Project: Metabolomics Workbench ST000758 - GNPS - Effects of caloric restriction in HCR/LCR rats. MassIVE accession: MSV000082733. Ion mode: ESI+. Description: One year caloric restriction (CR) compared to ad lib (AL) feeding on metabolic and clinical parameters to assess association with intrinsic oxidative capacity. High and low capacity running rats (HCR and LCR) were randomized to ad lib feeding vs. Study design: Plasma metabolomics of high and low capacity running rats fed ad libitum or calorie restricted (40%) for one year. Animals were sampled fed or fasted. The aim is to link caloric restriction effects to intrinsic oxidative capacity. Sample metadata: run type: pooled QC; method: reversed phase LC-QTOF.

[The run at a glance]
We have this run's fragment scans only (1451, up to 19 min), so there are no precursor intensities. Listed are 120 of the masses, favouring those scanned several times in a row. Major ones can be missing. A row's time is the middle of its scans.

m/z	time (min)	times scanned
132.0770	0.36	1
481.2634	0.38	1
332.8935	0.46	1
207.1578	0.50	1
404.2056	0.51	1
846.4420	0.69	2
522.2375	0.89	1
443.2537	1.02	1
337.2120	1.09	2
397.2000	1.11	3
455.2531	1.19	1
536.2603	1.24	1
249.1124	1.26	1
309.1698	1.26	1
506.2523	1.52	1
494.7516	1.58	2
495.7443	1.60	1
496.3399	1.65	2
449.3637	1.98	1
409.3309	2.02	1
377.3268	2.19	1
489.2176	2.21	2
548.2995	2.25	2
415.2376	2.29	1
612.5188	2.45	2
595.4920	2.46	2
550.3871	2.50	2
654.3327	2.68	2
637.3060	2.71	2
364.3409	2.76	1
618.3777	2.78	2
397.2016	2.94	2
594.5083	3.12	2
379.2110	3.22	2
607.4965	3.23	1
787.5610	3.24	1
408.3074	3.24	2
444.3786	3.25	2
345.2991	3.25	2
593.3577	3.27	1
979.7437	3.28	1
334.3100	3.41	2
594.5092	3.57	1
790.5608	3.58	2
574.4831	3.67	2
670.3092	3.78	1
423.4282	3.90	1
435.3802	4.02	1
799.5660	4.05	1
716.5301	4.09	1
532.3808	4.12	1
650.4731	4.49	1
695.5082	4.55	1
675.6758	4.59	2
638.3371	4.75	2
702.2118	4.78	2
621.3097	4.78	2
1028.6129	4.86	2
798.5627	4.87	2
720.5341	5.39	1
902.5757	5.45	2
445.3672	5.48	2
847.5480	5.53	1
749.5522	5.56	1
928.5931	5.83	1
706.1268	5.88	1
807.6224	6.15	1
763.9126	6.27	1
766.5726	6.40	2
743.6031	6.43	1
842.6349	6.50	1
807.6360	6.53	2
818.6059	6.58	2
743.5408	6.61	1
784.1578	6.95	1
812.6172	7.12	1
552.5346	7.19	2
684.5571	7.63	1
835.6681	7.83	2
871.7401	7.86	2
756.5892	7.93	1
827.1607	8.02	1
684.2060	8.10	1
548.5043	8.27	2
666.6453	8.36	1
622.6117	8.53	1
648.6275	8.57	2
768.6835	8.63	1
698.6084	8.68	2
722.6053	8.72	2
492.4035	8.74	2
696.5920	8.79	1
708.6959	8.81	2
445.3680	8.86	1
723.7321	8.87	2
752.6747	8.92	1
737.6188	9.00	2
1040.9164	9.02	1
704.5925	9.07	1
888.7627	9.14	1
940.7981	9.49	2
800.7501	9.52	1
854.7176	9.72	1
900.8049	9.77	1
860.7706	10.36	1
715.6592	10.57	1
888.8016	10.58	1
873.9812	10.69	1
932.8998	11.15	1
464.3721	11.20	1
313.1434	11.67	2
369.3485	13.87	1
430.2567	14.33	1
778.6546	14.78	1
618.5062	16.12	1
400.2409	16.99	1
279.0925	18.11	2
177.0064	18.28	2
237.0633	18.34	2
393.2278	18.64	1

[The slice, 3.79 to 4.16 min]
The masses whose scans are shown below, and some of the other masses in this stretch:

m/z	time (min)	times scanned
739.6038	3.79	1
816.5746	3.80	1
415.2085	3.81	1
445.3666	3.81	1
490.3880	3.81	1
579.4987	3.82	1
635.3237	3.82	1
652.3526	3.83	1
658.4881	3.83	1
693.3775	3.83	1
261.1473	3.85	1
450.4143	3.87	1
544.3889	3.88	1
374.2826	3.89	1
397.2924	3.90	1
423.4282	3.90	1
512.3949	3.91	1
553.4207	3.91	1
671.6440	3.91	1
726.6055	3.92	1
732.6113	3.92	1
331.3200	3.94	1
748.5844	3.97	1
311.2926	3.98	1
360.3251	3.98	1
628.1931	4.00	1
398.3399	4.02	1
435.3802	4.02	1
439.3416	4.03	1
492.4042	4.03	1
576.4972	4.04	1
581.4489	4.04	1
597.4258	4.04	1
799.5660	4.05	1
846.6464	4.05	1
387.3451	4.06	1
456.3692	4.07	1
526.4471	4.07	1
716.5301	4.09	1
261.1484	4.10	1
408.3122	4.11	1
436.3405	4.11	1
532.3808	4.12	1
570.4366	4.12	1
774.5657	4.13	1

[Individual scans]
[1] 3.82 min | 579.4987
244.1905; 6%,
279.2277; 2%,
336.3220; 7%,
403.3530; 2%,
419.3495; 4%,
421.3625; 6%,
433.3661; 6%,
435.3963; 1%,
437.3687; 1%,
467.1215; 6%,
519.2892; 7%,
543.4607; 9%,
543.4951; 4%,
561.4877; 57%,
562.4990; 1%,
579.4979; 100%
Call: Ion formula probably C36H67O5+. Estimated probability 0.77.
Peaks: m/z 433.3661 C28H49O3+ (C8H18O2 lost); m/z 561.4877 C36H65O4+ (H2O lost); m/z 579.4979 precursor

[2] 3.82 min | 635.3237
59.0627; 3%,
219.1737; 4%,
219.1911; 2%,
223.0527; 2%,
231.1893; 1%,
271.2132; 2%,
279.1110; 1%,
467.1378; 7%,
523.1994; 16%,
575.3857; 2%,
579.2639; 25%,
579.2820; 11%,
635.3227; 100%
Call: Mass differences fit C4H8 to 579.2639. No formula scored well. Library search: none.

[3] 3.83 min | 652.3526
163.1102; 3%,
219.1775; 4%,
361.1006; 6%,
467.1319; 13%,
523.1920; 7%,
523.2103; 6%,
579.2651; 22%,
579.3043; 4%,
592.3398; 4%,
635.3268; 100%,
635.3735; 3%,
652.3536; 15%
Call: Ion formula probably C34H56NO7P2+. Estimated probability 0.57.
Peaks: m/z 579.2651 C30H45O7P2+ (C4H11N lost); m/z 635.3268 C34H53O7P2+ (NH3 lost); m/z 652.3536 precursor

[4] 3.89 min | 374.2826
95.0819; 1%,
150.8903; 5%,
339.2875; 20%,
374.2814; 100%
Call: Composition C22H41KNO+; not identified further. Another ion of the same compound would help confirm this.

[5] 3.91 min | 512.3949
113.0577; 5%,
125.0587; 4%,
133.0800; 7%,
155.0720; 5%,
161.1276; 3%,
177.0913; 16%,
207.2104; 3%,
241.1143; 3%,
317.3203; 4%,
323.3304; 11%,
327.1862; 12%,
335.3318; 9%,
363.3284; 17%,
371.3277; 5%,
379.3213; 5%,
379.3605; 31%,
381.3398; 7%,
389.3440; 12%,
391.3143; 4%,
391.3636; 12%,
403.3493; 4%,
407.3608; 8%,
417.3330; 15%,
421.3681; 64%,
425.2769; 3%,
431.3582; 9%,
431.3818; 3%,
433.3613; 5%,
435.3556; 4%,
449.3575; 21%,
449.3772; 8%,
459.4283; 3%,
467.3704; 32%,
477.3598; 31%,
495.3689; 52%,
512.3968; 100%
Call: Mass differences fit NH3 to 495.3689, H2O + NH3 to 477.3598. No formula scored well. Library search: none.

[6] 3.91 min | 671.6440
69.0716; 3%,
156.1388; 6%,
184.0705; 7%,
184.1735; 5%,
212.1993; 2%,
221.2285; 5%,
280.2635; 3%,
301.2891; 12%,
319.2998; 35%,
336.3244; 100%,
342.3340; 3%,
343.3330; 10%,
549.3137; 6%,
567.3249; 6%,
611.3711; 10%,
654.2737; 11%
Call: Ion formula probably C44H83N2O2+. Another ion of the same compound would help confirm this.

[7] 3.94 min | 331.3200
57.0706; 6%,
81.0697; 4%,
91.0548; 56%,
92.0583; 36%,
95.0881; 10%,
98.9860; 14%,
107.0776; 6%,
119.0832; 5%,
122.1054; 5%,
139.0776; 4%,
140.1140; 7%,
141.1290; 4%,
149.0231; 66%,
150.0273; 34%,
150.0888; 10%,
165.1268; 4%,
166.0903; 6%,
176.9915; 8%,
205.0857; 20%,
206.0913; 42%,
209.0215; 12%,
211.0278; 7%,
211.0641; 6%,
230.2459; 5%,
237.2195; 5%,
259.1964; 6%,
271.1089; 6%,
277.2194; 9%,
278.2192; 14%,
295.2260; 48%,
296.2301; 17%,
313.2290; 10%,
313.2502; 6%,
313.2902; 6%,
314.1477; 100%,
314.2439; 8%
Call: Small ions: 91.0548 C7H7+, 57.0706 C4H9+. Often a marker: 91.0548 (benzyl or tropylium); isomers are possible. No formula scored well. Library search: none.

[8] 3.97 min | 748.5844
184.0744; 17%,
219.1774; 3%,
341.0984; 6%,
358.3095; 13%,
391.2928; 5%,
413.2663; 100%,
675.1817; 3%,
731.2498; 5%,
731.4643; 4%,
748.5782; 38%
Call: Ranked ion formulas (unconfirmed): C41H83NO8P+ 0.77. The first would be C41H82NO8P as [M+H]+. If C41H83NO8P+: fragment formulas: 413.2663 C19H42O7P+, 358.3095 C24H40NO+, 184.0744 C5H15NO4P+. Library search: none.

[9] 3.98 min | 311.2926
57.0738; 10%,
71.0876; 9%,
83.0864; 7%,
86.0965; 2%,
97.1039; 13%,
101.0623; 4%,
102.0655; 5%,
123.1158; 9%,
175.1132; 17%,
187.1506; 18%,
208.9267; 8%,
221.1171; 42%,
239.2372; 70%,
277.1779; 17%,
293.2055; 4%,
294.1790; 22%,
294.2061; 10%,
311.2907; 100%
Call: Composition C20H39O2+; not identified further. This scan alone may not settle the call.

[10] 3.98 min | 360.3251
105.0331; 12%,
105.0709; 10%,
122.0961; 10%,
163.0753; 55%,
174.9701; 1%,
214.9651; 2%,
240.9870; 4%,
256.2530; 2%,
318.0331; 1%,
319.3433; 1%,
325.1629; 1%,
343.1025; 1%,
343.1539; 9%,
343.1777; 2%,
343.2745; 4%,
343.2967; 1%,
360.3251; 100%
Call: Composition C24H42NO+; not identified further. This scan alone may not settle the call.

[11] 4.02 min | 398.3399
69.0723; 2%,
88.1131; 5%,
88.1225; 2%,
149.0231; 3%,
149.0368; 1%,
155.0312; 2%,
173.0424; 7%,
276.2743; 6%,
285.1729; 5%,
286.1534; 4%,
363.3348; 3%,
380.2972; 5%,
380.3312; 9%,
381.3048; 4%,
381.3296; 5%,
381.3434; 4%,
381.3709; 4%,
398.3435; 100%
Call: Mass differences fit H2O to 380.3312. Small ions: 88.1131 C5H14N+. No formula scored well. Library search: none.

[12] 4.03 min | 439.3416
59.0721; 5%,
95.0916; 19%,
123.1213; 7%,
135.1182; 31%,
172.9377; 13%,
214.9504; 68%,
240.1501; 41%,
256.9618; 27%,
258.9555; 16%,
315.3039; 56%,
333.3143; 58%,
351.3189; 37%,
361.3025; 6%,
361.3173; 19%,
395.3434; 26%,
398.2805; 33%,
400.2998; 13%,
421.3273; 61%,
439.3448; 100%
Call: Composition C26H47O5+; not identified further. Another ion of the same compound would help confirm this.

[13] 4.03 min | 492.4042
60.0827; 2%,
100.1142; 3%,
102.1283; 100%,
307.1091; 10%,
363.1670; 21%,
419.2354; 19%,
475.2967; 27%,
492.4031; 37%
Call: Small ions: 102.1283 C6H16N+. Ranked ion formulas (unconfirmed): C30H54NO4+ 0.10. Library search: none.

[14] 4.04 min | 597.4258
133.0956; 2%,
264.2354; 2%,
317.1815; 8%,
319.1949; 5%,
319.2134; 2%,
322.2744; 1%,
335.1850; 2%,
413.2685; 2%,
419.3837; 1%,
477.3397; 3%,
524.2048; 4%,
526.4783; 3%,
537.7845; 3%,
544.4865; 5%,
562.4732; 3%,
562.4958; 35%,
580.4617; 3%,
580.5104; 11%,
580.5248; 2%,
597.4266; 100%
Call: Ion formula probably C36H62KO4+. Another ion of the same compound would help confirm this.

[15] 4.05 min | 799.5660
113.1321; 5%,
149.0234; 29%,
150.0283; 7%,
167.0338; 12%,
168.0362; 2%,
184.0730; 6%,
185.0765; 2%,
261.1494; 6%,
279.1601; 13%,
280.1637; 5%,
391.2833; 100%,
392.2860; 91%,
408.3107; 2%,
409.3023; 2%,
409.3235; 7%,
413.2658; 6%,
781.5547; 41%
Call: Ion formula probably C44H81NO9P+. The selected precursor is its M+1 isotope peak. Estimated probability 0.60.

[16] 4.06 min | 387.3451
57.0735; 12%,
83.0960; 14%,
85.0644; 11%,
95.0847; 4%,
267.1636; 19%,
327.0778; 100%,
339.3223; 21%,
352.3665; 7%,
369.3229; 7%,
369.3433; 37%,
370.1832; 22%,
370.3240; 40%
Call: Ion formula probably C23H47O4+. This scan alone may not settle the call.

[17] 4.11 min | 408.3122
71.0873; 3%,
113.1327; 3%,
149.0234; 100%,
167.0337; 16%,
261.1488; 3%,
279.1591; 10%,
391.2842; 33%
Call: Ion C24H42NO4+, likely [M+NH4]+ of C24H38O4; structure open. Estimated probability 0.87.
Peaks: m/z 149.0234 C8H5O3+; m/z 167.0337 C8H7O4+; m/z 279.1591 C16H23O4+ (C8H19N lost); m/z 391.2842 C24H39O4+ (NH3 lost)

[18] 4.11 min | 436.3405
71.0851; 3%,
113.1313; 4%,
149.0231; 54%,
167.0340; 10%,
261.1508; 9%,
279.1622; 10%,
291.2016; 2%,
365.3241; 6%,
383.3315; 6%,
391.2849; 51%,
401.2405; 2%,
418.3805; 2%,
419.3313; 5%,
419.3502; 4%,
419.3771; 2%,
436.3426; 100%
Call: Ion formula probably C26H46NO4+. This scan alone may not settle the call. Estimated probability 0.81.
Peaks: m/z 71.0851 C5H11+; m/z 149.0231 C8H5O3+; m/z 167.0340 C8H7O4+; m/z 391.2849 C24H39O4+ (C2H7N lost); m/z 436.3426 precursor
Candidates for C26H42O4 [M+NH4]+, with the chance of each: Diisononyl phthalate, CC(C)CCCCCCOC(=O)c1ccccc1C(=O)OCCCCCCC(C)C (0.20); Dinonyl phthalate, CCCCCCCCCOC(=O)c1ccccc1C(=O)OCCCCCCCCC (0.04); Octyl decyl phthalate, CCCCCCCCCCOC(=O)c1ccccc1C(=O)OCCCCCCCC (0.03); other (0.73)

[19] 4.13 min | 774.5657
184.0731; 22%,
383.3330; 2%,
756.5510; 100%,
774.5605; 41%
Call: Likely the lipid PC 34:2;O (C42H80NO9P, [M+H]+). Estimated probability 0.75.
Peaks: m/z 184.0731 C5H15NO4P+; m/z 756.5510 C42H79NO8P+ (H2O lost); m/z 774.5605 precursor

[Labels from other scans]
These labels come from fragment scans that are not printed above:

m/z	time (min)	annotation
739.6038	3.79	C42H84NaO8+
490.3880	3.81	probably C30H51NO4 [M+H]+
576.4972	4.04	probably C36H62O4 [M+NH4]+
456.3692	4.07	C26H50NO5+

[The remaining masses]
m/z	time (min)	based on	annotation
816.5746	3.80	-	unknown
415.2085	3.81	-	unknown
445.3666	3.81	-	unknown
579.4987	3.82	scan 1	tentatively C36H67O5+
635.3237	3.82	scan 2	unknown
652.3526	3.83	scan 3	tentatively C34H56NO7P2+
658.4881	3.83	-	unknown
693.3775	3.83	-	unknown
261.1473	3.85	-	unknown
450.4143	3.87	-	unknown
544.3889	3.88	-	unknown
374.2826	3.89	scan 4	probably C22H41KNO+
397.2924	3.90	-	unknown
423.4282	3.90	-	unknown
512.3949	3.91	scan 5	unknown
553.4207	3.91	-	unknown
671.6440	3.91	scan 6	tentatively C44H83N2O2+
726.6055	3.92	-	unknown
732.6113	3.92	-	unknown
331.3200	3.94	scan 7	unknown
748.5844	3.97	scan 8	unknown
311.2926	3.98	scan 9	probably C20H39O2+
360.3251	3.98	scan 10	probably C24H42NO+
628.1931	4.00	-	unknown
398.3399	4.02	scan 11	unknown
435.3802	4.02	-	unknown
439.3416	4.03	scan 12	probably C26H47O5+
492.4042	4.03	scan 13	unknown
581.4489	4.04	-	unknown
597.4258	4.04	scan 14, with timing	probably [M+K]+ of the molecule that gives 576.4972 (C36H62O4)
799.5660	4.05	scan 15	perhaps an isotope peak of C44H81NO9P+
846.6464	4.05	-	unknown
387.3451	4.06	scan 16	tentatively C23H47O4+
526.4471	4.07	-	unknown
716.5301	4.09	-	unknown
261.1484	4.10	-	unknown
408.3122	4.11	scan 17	probably C24H38O4 [M+NH4]+
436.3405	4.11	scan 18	tentatively C26H46NO4+
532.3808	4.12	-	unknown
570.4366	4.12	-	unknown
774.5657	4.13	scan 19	likely PC 34:2;O, C42H80NO9P [M+H]+

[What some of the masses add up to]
- At 4.04 min, 2 masses probably come from one molecule, C36H62O4: 576.4972 [M+NH4]+ and 597.4258 [M+K]+.